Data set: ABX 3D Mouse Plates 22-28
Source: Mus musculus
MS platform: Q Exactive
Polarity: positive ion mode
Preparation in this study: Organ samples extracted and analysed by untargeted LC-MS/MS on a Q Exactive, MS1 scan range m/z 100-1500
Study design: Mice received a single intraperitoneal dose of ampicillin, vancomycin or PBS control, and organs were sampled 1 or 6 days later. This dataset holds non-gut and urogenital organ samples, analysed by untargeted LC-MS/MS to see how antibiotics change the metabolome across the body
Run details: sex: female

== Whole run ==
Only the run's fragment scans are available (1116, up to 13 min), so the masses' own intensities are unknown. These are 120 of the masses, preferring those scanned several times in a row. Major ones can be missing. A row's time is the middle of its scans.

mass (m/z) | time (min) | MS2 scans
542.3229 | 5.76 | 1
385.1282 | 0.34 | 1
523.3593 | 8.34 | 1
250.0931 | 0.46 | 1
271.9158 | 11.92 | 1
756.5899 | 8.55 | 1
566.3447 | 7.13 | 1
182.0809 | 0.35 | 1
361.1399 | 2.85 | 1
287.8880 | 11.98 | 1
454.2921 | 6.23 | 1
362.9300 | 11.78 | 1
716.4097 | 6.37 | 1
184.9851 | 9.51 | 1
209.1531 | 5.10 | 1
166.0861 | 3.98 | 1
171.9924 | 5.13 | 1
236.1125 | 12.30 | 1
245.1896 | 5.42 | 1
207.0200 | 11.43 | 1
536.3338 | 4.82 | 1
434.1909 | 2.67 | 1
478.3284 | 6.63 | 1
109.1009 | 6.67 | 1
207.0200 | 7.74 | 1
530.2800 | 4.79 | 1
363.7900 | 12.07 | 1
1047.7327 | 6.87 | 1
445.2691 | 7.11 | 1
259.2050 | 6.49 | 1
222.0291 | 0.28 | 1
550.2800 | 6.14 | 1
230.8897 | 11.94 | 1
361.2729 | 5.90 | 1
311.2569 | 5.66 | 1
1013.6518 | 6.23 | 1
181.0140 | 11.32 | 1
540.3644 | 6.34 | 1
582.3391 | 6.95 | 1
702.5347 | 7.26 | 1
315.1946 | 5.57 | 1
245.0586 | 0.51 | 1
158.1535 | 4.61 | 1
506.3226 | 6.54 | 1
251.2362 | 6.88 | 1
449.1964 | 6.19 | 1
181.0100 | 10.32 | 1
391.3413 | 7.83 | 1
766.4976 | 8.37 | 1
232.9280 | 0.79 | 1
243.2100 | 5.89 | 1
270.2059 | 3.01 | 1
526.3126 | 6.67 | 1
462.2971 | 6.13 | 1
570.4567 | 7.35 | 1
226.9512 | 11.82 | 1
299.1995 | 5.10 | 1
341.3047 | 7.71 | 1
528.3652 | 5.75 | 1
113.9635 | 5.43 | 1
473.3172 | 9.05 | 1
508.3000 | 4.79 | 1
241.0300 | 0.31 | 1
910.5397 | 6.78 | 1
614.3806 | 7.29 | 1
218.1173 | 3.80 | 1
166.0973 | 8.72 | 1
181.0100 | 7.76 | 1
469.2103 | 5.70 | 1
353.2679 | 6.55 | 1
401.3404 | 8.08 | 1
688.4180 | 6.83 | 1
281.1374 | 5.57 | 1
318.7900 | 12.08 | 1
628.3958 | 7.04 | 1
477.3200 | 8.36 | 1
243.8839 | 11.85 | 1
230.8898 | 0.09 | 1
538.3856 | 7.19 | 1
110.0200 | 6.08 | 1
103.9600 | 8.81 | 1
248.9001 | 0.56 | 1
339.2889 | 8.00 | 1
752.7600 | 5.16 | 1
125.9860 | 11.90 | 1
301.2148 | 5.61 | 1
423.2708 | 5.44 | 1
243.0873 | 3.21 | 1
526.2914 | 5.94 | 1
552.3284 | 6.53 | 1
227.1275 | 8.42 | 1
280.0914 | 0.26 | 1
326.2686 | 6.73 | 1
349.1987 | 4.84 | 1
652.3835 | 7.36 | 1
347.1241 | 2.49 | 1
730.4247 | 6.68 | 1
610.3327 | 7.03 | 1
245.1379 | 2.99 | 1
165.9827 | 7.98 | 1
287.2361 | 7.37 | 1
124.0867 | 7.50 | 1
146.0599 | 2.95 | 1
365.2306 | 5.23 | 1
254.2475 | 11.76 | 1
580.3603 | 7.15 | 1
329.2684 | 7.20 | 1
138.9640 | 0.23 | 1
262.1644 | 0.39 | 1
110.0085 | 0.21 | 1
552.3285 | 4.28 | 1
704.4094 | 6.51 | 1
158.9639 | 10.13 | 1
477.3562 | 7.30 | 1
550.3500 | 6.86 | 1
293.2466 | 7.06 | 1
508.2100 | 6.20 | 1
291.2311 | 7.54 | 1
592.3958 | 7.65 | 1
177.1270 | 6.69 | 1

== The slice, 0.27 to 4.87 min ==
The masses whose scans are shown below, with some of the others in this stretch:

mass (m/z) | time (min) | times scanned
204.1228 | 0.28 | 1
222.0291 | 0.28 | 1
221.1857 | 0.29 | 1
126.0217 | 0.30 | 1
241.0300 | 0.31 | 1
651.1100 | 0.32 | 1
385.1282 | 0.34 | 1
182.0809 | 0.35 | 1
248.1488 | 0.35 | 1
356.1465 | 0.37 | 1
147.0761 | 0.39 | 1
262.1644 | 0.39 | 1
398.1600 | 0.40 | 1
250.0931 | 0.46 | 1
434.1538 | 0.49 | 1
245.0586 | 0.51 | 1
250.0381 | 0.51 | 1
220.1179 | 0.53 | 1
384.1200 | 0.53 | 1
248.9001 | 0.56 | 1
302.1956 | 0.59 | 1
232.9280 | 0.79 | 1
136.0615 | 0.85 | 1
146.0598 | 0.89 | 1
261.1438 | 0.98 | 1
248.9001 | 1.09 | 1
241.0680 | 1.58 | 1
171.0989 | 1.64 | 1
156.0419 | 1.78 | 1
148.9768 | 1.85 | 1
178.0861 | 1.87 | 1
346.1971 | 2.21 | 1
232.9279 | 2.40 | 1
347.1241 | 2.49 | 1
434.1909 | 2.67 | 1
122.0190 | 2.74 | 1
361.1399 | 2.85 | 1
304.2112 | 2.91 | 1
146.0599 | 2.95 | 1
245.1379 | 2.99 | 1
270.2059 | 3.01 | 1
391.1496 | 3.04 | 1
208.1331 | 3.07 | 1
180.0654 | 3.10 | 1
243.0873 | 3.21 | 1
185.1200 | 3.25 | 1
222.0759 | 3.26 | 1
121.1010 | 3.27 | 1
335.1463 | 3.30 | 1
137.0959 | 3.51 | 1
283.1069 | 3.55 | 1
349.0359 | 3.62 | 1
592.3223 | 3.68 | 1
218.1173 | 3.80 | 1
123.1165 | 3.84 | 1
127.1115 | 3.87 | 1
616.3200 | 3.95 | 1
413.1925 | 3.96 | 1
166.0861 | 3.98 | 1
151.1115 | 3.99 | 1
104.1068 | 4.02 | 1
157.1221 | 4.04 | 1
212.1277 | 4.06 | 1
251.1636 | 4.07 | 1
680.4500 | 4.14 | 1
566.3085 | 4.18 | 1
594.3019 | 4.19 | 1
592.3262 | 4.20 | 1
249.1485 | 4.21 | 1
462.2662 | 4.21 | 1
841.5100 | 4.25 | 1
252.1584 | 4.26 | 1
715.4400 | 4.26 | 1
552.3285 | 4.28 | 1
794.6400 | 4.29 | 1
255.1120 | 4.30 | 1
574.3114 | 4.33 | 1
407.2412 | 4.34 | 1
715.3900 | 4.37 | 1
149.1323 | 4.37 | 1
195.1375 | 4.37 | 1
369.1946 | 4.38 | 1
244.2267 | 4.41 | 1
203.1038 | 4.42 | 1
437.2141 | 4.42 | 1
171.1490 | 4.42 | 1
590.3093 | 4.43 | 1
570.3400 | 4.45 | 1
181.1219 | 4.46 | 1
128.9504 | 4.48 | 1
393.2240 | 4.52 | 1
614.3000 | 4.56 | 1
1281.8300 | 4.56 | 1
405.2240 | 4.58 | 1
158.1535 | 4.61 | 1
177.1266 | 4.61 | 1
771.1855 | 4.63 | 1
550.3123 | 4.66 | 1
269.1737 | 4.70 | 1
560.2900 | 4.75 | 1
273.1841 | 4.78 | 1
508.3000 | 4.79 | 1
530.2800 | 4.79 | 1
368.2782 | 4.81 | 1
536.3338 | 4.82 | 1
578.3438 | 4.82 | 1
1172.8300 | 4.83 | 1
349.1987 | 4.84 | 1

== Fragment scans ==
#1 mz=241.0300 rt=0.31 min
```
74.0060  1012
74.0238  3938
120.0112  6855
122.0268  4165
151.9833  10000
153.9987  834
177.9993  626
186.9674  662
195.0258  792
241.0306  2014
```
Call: [M+H]+ of Cystine (C6H12N2O4S2); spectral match. NC(CSSCC(N)C(=O)O)C(=O)O.
Annotated peaks: m/z 74.0060 C2H4NS+; m/z 74.0238 C2H4NO2+; m/z 120.0112 C3H6NO2S+; m/z 122.0268 C3H8NO2S+; m/z 151.9833 C3H6NO2S2+ (C3H7NO2 lost); m/z 153.9987 C3H8NO2S2+ (C3H5NO2 lost); m/z 177.9993 C5H8NO2S2+ (CH5NO2 lost); m/z 195.0258 C5H11N2O2S2+ (CH2O2 lost); m/z 241.0306 C6H13N2O4S2+ precursor

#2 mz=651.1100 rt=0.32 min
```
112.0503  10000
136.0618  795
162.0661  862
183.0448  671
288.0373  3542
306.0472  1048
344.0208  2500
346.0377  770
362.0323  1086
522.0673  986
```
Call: By mass alone: 136.0618 C5H6N5+, 112.0503 C4H6N3O+. Formula: undetermined. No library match.

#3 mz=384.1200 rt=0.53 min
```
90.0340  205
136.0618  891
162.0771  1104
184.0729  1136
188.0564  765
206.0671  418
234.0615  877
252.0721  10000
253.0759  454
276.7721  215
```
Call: By mass alone: 162.0771 C7H8N5+, 136.0618 C5H6N5+. Formula: undetermined. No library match.

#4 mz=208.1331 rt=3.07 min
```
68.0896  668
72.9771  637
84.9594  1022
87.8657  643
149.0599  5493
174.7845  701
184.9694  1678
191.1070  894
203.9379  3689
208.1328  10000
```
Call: The ion is C12H18NO2+. A better scan would help confirm this.

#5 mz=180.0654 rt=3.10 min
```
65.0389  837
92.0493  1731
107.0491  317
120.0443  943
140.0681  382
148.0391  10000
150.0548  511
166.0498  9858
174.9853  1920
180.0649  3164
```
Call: Tentative composition C9H10NO3+.
Annotated peaks: m/z 65.0389 C5H5+; m/z 92.0493 C6H6N+ (C3H4O3 lost); m/z 120.0443 C7H6NO+ (C2H4O2 lost); m/z 148.0391 C8H6NO2+ (CH4O lost); m/z 150.0548 C8H8NO2+ (CH2O lost); m/z 166.0498 C8H8NO3+ (CH2 lost); m/z 180.0649 C9H10NO3+ precursor

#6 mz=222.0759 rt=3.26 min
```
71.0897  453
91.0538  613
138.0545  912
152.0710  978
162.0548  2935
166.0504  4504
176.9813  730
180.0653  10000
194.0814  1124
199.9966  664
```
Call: Tentative composition C11H12NO4+.
Annotated peaks: m/z 91.0538 C7H7+; m/z 138.0545 C7H8NO2+ (C4H4O2 lost); m/z 152.0710 C8H10NO2+ (C3H2O2 lost); m/z 162.0548 C9H8NO2+ (C2H4O2 lost); m/z 166.0504 C8H8NO3+ (C3H4O lost); m/z 180.0653 C9H10NO3+ (C2H2O lost); m/z 194.0814 C10H12NO3+ (CO lost)

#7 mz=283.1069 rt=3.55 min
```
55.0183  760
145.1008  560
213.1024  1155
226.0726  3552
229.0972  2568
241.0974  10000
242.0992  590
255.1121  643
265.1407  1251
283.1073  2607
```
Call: Tentative composition C16H15N2O3+. This ion alone may not settle the call.
Annotated peaks: m/z 55.0183 C3H3O+; m/z 213.1024 C13H13N2O+ (C3H2O2 lost); m/z 226.0726 C13H10N2O2+•; m/z 229.0972 C13H13N2O2+ (C3H2O lost); m/z 241.0974 C14H13N2O2+ (C2H2O lost); m/z 255.1121 C15H15N2O2+ (CO lost); m/z 283.1073 C16H15N2O3+ precursor

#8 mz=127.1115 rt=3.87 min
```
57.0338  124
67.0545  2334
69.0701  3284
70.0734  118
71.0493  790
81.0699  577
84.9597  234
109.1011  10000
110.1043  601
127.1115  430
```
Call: The ion is C8H15O+.
Annotated peaks: m/z 67.0545 C5H7+ (C3H8O lost); m/z 69.0701 C5H9+ (C3H6O lost); m/z 71.0493 C4H7O+ (C4H8 lost); m/z 81.0699 C6H9+ (C2H6O lost); m/z 109.1011 C8H13+ (H2O lost); m/z 127.1115 C8H15O+ precursor
Candidates for C8H14O [M+H]+, with the chance of each: sulcatone, CC(=O)CCC=C(C)C, p=32%; 5-Octen-2-one, CCC=CCCC(C)=O, p=5%; 5-Methyl-5-hepten-2-one, CC=C(C)CCC(C)=O, p=5%; not listed, p=58%

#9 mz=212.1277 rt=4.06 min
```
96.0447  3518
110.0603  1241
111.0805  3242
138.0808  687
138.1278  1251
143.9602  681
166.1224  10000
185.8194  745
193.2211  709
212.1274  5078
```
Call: The ion is C11H18NO3+.
Annotated peaks: m/z 96.0447 C5H6NO+; m/z 110.0603 C6H8NO+; m/z 111.0805 C7H11O+; m/z 138.1278 C9H16N+ (C2H2O3 lost); m/z 166.1224 C10H16NO+ (CH2O2 lost); m/z 212.1274 C11H18NO3+ precursor

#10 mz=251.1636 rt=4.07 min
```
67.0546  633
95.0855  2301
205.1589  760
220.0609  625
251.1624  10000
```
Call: The ion is C15H23O3+.
Annotated peaks: m/z 67.0546 C5H7+; m/z 95.0855 C7H11+; m/z 205.1589 C14H21O+ (CH2O2 lost); m/z 251.1624 C15H23O3+ precursor

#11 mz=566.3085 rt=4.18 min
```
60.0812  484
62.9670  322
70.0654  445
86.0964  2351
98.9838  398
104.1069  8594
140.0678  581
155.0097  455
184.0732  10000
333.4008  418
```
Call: Tentative composition C26H49NO10P+.
Annotated peaks: m/z 60.0812 C3H10N+; m/z 70.0654 C4H8N+; m/z 86.0964 C5H12N+; m/z 104.1069 C5H14NO+; m/z 155.0097 C3H8O5P+; m/z 184.0732 C5H15NO4P+

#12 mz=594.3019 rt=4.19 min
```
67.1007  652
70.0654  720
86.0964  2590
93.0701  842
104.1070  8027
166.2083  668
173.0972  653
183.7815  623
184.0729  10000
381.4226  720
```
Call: By mass alone: 104.1070 C5H14NO+, 93.0701 C7H9+, 86.0964 C5H12N+, 70.0654 C4H8N+. Formula candidates: C32H45NNaO8+ 0.43. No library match.

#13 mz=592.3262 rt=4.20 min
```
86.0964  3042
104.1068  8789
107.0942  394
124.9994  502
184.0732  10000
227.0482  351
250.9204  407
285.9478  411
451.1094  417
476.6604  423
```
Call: Tentative composition C28H51NO10P+. A better scan would help confirm this.
Annotated peaks: m/z 86.0964 C5H12N+; m/z 104.1068 C5H14NO+; m/z 124.9994 C2H6O4P+; m/z 184.0732 C5H15NO4P+
Candidates for C28H50NO10P [M+H]+, with the chance of each: 2-(prostaglandin H2)-glycero-3-phosphocholine, CCCCCC(O)C=CC1C2CC(OO2)C1CC=CCCCC(=O)OC(CO)COP(=O)([O-])OCC[N+](C)(C)C, p=9%; 2-(prostaglandin E2)-glycero-3-phosphocholine, CCCCCC(O)C=CC1C(O)CC(=O)C1CC=CCCCC(=O)OC(CO)COP(=O)([O-])OCC[N+](C)(C)C, p=6%; not listed, p=85%

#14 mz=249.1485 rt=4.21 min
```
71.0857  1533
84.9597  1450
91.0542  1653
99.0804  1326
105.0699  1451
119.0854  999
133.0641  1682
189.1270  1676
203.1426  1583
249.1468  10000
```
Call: The ion is C15H21O3+.
Annotated peaks: m/z 71.0857 C5H11+; m/z 91.0542 C7H7+; m/z 99.0804 C6H11O+; m/z 105.0699 C8H9+; m/z 119.0854 C9H11+; m/z 133.0641 C9H9O+; m/z 189.1270 C13H17O+ (C2H4O2 lost); m/z 203.1426 C14H19O+ (CH2O2 lost); m/z 249.1468 C15H21O3+ precursor
Candidates for C15H20O3 [M+H]+, with the chance of each: 3-(4-hexanoylphenyl)propanoic acid, CCCCCC(=O)c1ccc(CCC(=O)O)cc1, p=33%; CCCCCC(=O)C=CC1=CCC2OC(=O)CC12, p=18%; not listed, p=49%

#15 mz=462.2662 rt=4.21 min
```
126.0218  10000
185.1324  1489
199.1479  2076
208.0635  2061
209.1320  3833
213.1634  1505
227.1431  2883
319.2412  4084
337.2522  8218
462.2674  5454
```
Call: Tentative composition C26H40NO4S+.
Annotated peaks: m/z 126.0218 C2H8NO3S+; m/z 185.1324 C14H17+; m/z 199.1479 C15H19+; m/z 208.0635 C7H14NO4S+; m/z 209.1320 C16H17+; m/z 213.1634 C16H21+; m/z 227.1431 C16H19O+; m/z 319.2412 C24H31+; m/z 337.2522 C24H33O+; m/z 462.2674 C26H40NO4S+ precursor

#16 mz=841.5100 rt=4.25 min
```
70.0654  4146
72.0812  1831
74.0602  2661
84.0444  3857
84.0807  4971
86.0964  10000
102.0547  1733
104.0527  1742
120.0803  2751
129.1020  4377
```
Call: By mass alone: 129.1020 C6H13N2O+, 120.0803 C8H10N+, 102.0547 C4H8NO2+, 86.0964 C5H12N+, 84.0807 C5H10N+, 84.0444 C4H6NO+, 74.0602 C3H8NO+, 72.0812 C4H10N+, 70.0654 C4H8N+. Formula: undetermined. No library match.

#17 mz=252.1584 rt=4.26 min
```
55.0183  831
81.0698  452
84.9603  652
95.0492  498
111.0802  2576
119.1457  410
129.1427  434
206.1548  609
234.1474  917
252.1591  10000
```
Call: The ion is C14H22NO3+. A better scan would help confirm this.
Annotated peaks: m/z 55.0183 C3H3O+; m/z 81.0698 C6H9+; m/z 95.0492 C6H7O+; m/z 111.0802 C7H11O+; m/z 252.1591 C14H22NO3+ precursor

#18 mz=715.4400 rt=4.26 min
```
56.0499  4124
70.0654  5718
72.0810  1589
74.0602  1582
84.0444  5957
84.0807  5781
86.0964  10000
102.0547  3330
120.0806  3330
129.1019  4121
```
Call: By mass alone: 129.1019 C6H13N2O+, 120.0806 C8H10N+, 102.0547 C4H8NO2+, 86.0964 C5H12N+, 84.0807 C5H10N+, 84.0444 C4H6NO+, 74.0602 C3H8NO+, 72.0810 C4H10N+, 70.0654 C4H8N+, 56.0499 C3H6N+. Formula: undetermined. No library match.

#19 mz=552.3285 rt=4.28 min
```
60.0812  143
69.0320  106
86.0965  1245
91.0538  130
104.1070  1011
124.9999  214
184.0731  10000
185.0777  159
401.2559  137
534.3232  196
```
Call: Tentatively the lipid LPC 18:2;O2 (C26H50NO9P, [M+H]+).
Annotated peaks: m/z 86.0965 C5H12N+; m/z 104.1070 C5H14NO+; m/z 184.0731 C5H15NO4P+

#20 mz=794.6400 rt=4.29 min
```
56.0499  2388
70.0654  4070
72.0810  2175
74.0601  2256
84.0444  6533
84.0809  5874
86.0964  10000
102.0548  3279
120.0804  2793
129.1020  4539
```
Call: By mass alone: 129.1020 C6H13N2O+, 120.0804 C8H10N+, 102.0548 C4H8NO2+, 86.0964 C5H12N+, 84.0809 C5H10N+, 84.0444 C4H6NO+, 74.0601 C3H8NO+, 72.0810 C4H10N+, 70.0654 C4H8N+, 56.0499 C3H6N+. Formula: undetermined. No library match.

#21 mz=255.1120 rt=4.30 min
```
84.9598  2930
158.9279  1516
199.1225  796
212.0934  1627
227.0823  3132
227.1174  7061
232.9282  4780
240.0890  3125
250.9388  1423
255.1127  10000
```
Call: Likely formula C15H14N2O2 ([M+H]+, ion C15H15N2O2+).

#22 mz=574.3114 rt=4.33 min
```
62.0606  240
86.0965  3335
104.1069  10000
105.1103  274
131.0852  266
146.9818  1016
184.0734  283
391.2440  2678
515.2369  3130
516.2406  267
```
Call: Elutes with scan 19, and together they fit one molecule, C26H50NO9P, as [M+H]+ there and [M+Na]+ here. Tentatively the lipid LPC 18:2;O2 (C26H50NO9P, [M+Na]+).
Annotated peaks: m/z 86.0965 C5H12N+; m/z 104.1069 C5H14NO+; m/z 146.9818 C2H5NaO4P+; m/z 391.2440 C21H36NaO5+; m/z 515.2369 C23H41NaO9P+ (C3H9N lost)

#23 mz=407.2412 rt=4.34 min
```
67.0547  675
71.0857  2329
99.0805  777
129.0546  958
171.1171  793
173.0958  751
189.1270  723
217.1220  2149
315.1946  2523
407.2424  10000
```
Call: Formula candidates: C23H35O6+ 0.64. Top candidate: [M+H]+ of C23H34O6. Assuming C23H35O6+: assigned ions: 315.1946 C20H27O3+, 217.1220 C14H17O2+, 189.1270 C13H17O+, 173.0958 C12H13O+, 171.1171 C13H15+, 129.0546 C6H9O3+, 99.0805 C6H11O+, 71.0857 C5H11+, 67.0547 C5H7+. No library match.

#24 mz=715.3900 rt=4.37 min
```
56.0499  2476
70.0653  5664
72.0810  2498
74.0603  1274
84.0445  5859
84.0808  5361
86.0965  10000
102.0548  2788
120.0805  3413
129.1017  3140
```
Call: By mass alone: 120.0805 C8H10N+, 102.0548 C4H8NO2+, 86.0965 C5H12N+, 84.0808 C5H10N+, 84.0445 C4H6NO+, 74.0603 C3H8NO+, 72.0810 C4H10N+, 70.0653 C4H8N+, 56.0499 C3H6N+. Formula: undetermined. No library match.

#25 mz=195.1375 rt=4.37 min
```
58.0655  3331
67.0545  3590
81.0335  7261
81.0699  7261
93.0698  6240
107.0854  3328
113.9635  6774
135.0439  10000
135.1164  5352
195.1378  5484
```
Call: The ion is C12H19O2+.
Annotated peaks: m/z 67.0545 C5H7+; m/z 81.0335 C5H5O+; m/z 81.0699 C6H9+; m/z 93.0698 C7H9+; m/z 107.0854 C8H11+ (C4H8O2 lost); m/z 135.1164 C10H15+ (C2H4O2 lost); m/z 195.1378 C12H19O2+ precursor

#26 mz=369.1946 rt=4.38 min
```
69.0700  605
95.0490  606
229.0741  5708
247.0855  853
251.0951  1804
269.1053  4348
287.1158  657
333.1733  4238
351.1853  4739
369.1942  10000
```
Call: Precursor loses H2O to 351.1853, 2 H2O to 333.1733. Formula candidates: C16H35O5P2+ 0.59. Top candidate: [M+H]+ of C16H34O5P2. Assuming C16H35O5P2+: fragment formulas: 351.1853 C16H33O4P2+, 333.1733 C16H31O3P2+, 287.1158 C10H25O5P2+, 269.1053 C10H23O4P2+, 251.0951 C10H21O3P2+, 247.0855 C7H21O5P2+, 229.0741 C7H19O4P2+, 95.0490 C6H7O+, 69.0700 C5H9+. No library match.

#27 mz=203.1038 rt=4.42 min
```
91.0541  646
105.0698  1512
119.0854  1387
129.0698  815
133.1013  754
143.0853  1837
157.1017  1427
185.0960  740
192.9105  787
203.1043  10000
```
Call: Tentative composition C11H16NaO2+.
Annotated peaks: m/z 91.0541 C7H7+; m/z 105.0698 C8H9+ (C3H7NaO2 lost); m/z 119.0854 C9H11+ (C2H5NaO2 lost); m/z 129.0698 C10H9+; m/z 133.1013 C10H13+ (CH3NaO2 lost); m/z 143.0853 C11H11+; m/z 203.1043 C11H16NaO2+ precursor

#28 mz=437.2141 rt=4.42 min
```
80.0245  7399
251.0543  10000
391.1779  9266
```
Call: Tentative composition C21H34NaO8+. A better scan would help confirm this.

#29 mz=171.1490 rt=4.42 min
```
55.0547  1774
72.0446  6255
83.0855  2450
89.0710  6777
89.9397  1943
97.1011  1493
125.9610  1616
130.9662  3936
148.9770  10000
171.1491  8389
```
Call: Tentative composition C9H19N2O+.

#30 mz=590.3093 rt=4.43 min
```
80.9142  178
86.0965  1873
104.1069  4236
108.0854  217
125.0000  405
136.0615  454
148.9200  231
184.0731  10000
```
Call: Tentative composition C28H49NO10P+.
Annotated peaks: m/z 86.0965 C5H12N+; m/z 104.1069 C5H14NO+; m/z 125.0000 C2H6O4P+; m/z 184.0731 C5H15NO4P+

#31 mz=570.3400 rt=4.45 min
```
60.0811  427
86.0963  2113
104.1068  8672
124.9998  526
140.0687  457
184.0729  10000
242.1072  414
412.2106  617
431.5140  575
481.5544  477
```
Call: Tentatively the lipid LPC 18:1;O3 (C26H52NO10P, [M+H]+).
Annotated peaks: m/z 60.0811 C3H10N+; m/z 86.0963 C5H12N+; m/z 104.1068 C5H14NO+; m/z 124.9998 C2H6O4P+; m/z 184.0729 C5H15NO4P+; m/z 412.2106 C17H35NO8P+

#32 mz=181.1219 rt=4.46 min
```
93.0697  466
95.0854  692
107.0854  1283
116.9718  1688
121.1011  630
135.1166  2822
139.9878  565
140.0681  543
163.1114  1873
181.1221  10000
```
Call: Likely Dihydroactinidiolide, CC1(C)CCCC2(C)OC(=O)C=C12 (C11H16O2, [M+H]+).
Annotated peaks: m/z 93.0697 C7H9+ (C4H8O2 lost); m/z 95.0854 C7H11+ (C4H6O2 lost); m/z 107.0854 C8H11+ (C3H6O2 lost); m/z 121.1011 C9H13+ (C2H4O2 lost); m/z 135.1166 C10H15+ (CH2O2 lost); m/z 163.1114 C11H15O+ (H2O lost); m/z 181.1221 C11H17O2+ precursor
Candidates for C11H16O2 [M+H]+, with the chance of each: Dihydroactinidiolide, CC1(C)CCCC2(C)OC(=O)C=C12, p=87%; not listed, p=13%

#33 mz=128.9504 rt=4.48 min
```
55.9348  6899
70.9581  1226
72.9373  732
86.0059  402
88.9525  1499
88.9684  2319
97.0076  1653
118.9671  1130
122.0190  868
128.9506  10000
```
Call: Reads as inorganic or metal-containing ion.

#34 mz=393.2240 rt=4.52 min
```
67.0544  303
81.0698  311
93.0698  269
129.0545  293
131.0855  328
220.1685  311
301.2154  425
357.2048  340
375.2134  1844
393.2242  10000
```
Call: Tentative composition C20H34NaO6+.
Annotated peaks: m/z 67.0544 C5H7+; m/z 81.0698 C6H9+; m/z 93.0698 C7H9+; m/z 129.0545 C6H9O3+; m/z 131.0855 C10H11+; m/z 301.2154 C20H29O2+; m/z 375.2134 C20H32NaO5+ (H2O lost); m/z 393.2242 C20H34NaO6+ precursor
Candidates for C20H34O6 [M+Na]+, with the chance of each: CCC(O)CCC(O)C=CC1C(O)CC(=O)C1CCCCCCC(=O)O, p=8%; 6-keto-PGF1a, CCCCCC(O)C=CC1C(O)CC(O)C1CC(=O)CCCCC(=O)O, p=6%; TXB2, CCCCCC(O)C=CC1OC(O)CC(O)C1CC=CCCCC(=O)O, p=4%; 19R-Hydroxy-PGE1, CC(O)CCCC(O)C=CC1C(O)CC(=O)C1CCCCCCC(=O)O, p=3%; CCCCC(O)C(O)C=CC1C(O)CC(=O)C1CCCCCCC(=O)O, p=3%; not listed, p=76%

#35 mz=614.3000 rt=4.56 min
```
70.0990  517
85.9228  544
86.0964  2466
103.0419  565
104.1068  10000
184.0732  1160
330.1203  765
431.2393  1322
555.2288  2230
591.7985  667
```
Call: Precursor loses C3H9N to 555.2288. By mass alone: 104.1068 C5H14NO+, 86.0964 C5H12N+. Formula: undetermined. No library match.

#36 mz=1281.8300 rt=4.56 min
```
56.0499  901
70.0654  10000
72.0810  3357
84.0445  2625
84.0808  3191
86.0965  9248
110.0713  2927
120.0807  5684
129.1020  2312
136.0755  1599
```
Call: By mass alone: 136.0755 C8H10NO+, 129.1020 C6H13N2O+, 120.0807 C8H10N+, 110.0713 C5H8N3+, 86.0965 C5H12N+, 84.0808 C5H10N+, 84.0445 C4H6NO+, 72.0810 C4H10N+, 70.0654 C4H8N+, 56.0499 C3H6N+. Formula: undetermined. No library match.

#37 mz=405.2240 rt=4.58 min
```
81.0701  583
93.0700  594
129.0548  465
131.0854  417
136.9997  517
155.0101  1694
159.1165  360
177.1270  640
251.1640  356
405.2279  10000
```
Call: By mass alone: 159.1165 C12H15+, 131.0854 C10H11+, 129.0548 C6H9O3+, 93.0700 C7H9+, 81.0701 C6H9+. Formula candidates: C18H38KO7+ 0.09. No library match.

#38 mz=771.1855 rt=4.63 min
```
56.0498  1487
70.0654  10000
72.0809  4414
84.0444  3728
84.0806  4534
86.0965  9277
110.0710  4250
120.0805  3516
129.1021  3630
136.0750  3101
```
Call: By mass alone: 129.1021 C6H13N2O+, 120.0805 C8H10N+, 110.0710 C5H8N3+, 86.0965 C5H12N+, 84.0806 C5H10N+, 84.0444 C4H6NO+, 72.0809 C4H10N+, 70.0654 C4H8N+, 56.0498 C3H6N+. Formula: undetermined. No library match.

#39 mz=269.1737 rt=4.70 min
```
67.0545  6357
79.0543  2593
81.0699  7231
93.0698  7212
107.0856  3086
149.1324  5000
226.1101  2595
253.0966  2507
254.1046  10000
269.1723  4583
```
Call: The ion is C15H25O4+.
Annotated peaks: m/z 67.0545 C5H7+; m/z 79.0543 C6H7+; m/z 81.0699 C6H9+; m/z 93.0698 C7H9+; m/z 107.0856 C8H11+; m/z 149.1324 C11H17+; m/z 269.1723 C15H25O4+ precursor

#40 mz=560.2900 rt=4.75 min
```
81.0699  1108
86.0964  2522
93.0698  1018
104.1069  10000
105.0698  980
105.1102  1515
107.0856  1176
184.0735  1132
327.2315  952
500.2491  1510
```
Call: By mass alone: 107.0856 C8H11+, 105.0698 C8H9+, 104.1069 C5H14NO+, 93.0698 C7H9+, 86.0964 C5H12N+, 81.0699 C6H9+. Formula: undetermined. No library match.

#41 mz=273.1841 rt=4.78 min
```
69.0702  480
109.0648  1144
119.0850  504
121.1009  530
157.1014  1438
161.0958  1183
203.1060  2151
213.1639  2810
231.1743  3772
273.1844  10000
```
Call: The ion is C18H25O2+.
Annotated peaks: m/z 69.0702 C5H9+; m/z 109.0648 C7H9O+; m/z 119.0850 C9H11+; m/z 121.1009 C9H13+; m/z 157.1014 C12H13+; m/z 161.0958 C11H13O+; m/z 203.1060 C13H15O2+ (C5H10 lost); m/z 213.1639 C16H21+ (C2H4O2 lost); m/z 231.1743 C16H23O+ (C2H2O lost); m/z 273.1844 C18H25O2+ precursor

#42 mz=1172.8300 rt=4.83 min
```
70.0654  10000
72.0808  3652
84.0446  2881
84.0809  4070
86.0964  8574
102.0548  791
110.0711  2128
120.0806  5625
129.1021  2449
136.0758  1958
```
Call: By mass alone: 136.0758 C8H10NO+, 129.1021 C6H13N2O+, 120.0806 C8H10N+, 110.0711 C5H8N3+, 102.0548 C4H8NO2+, 86.0964 C5H12N+, 84.0809 C5H10N+, 84.0446 C4H6NO+, 72.0808 C4H10N+, 70.0654 C4H8N+. Formula: undetermined. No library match.

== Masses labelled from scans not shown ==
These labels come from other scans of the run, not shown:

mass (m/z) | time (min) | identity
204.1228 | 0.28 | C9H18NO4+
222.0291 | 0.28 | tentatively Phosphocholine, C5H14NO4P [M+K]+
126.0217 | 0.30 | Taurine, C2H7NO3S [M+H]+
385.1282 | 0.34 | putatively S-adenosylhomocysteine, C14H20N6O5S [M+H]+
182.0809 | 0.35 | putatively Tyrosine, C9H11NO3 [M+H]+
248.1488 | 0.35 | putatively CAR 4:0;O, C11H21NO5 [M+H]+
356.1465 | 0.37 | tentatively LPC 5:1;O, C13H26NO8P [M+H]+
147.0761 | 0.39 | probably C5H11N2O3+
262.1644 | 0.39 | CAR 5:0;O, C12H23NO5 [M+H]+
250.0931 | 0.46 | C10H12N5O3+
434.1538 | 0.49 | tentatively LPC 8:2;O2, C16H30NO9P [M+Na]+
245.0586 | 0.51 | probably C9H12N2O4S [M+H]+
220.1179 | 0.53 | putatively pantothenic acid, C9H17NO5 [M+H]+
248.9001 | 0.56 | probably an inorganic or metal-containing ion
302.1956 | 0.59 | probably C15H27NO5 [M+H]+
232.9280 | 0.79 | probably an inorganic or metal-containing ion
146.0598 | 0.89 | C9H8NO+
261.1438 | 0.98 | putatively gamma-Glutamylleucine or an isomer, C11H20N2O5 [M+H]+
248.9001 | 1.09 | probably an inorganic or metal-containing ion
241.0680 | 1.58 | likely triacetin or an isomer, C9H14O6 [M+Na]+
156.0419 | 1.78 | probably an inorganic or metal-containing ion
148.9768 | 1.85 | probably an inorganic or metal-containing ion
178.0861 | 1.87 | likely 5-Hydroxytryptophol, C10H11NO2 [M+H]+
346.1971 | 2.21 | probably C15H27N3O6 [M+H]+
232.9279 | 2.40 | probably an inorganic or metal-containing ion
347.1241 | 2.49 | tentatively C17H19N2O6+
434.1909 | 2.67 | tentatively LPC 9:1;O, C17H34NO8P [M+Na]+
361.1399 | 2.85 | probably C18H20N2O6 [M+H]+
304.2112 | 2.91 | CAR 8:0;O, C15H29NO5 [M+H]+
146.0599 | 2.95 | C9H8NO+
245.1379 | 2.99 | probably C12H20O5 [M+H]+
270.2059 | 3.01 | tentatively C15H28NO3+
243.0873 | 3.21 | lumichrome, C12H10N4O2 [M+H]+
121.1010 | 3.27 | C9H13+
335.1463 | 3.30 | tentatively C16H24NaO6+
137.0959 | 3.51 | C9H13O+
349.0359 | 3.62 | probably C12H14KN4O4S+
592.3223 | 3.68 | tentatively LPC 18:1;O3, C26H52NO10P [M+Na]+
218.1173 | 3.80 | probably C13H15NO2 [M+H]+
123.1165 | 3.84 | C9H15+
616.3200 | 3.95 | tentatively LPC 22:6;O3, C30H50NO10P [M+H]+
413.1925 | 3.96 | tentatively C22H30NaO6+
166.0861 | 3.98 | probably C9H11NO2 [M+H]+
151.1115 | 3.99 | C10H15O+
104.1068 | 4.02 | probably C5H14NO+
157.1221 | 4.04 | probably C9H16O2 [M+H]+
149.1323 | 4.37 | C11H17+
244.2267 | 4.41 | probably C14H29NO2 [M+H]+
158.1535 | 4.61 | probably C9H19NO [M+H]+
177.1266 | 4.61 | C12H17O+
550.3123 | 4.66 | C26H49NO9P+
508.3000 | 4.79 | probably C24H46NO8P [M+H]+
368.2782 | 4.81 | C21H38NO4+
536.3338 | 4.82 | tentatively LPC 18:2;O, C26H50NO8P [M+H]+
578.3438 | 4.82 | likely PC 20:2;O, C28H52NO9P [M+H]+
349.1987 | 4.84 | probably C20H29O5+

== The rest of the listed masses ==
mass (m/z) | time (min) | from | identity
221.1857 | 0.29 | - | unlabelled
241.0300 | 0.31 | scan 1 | putatively Cystine, C6H12N2O4S2 [M+H]+
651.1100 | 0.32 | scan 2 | unlabelled
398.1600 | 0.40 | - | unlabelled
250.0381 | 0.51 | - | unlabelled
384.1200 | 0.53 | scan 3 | unlabelled
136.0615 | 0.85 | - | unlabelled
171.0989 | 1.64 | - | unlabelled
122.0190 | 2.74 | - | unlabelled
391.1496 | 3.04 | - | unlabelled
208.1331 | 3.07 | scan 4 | probably C12H18NO2+
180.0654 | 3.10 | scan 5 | tentatively C9H10NO3+
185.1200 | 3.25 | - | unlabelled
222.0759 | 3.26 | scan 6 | tentatively C11H12NO4+
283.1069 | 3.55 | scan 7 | tentatively C16H15N2O3+
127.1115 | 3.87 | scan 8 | C8H15O+
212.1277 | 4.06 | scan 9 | C11H18NO3+
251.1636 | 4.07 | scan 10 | C15H23O3+
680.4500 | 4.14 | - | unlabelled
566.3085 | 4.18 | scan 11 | tentatively C26H49NO10P+
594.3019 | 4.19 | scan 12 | unlabelled
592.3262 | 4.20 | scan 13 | tentatively C28H51NO10P+
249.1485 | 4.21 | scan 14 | C15H21O3+
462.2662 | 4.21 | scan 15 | tentatively C26H40NO4S+
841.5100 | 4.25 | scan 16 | unlabelled
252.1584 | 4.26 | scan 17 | probably C14H22NO3+
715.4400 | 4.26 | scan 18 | unlabelled
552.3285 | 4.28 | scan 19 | tentatively LPC 18:2;O2, C26H50NO9P [M+H]+
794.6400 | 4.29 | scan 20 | unlabelled
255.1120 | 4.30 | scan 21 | probably C15H14N2O2 [M+H]+
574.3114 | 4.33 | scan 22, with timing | probably [M+Na]+ of the molecule that gives 552.3285 (tentatively LPC 18:2;O2)
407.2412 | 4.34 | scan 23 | unlabelled
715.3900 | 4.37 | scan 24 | unlabelled
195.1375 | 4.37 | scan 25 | C12H19O2+
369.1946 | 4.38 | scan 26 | unlabelled
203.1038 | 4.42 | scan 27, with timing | probably [M+Na]+ of the molecule that gives 181.1219 (likely Dihydroactinidiolide)
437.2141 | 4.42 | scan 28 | tentatively C21H34NaO8+
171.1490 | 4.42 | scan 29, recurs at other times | tentatively C9H19N2O+ (perhaps background, or a peak's tail)
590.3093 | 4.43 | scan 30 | tentatively C28H49NO10P+
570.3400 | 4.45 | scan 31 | tentatively LPC 18:1;O3, C26H52NO10P [M+H]+
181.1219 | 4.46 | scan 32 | likely Dihydroactinidiolide, C11H16O2 [M+H]+
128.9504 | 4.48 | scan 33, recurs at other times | probably an inorganic or metal-containing ion (perhaps background, or a peak's tail)
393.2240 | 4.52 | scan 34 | tentatively C20H34NaO6+
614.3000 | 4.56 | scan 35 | unlabelled
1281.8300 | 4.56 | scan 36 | unlabelled
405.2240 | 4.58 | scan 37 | unlabelled
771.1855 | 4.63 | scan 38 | unlabelled
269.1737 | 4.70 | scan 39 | C15H25O4+
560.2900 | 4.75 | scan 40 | unlabelled
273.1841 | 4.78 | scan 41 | C18H25O2+
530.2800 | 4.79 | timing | probably [M+Na]+ of the molecule that gives 508.3000 (C24H46NO8P)
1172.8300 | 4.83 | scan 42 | unlabelled

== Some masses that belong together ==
- At 4.28 min, 2 masses probably come from one molecule, tentatively LPC 18:2;O2 (C26H50NO9P): 552.3285 [M+H]+ and 574.3114 [M+Na]+.
- At 4.46 min, 2 masses probably come from one molecule, likely Dihydroactinidiolide (C11H16O2): 181.1219 [M+H]+ and 203.1038 [M+Na]+.
- At 4.79 min, 2 masses probably come from one molecule, C24H46NO8P: 508.3000 [M+H]+ and 530.2800 [M+Na]+.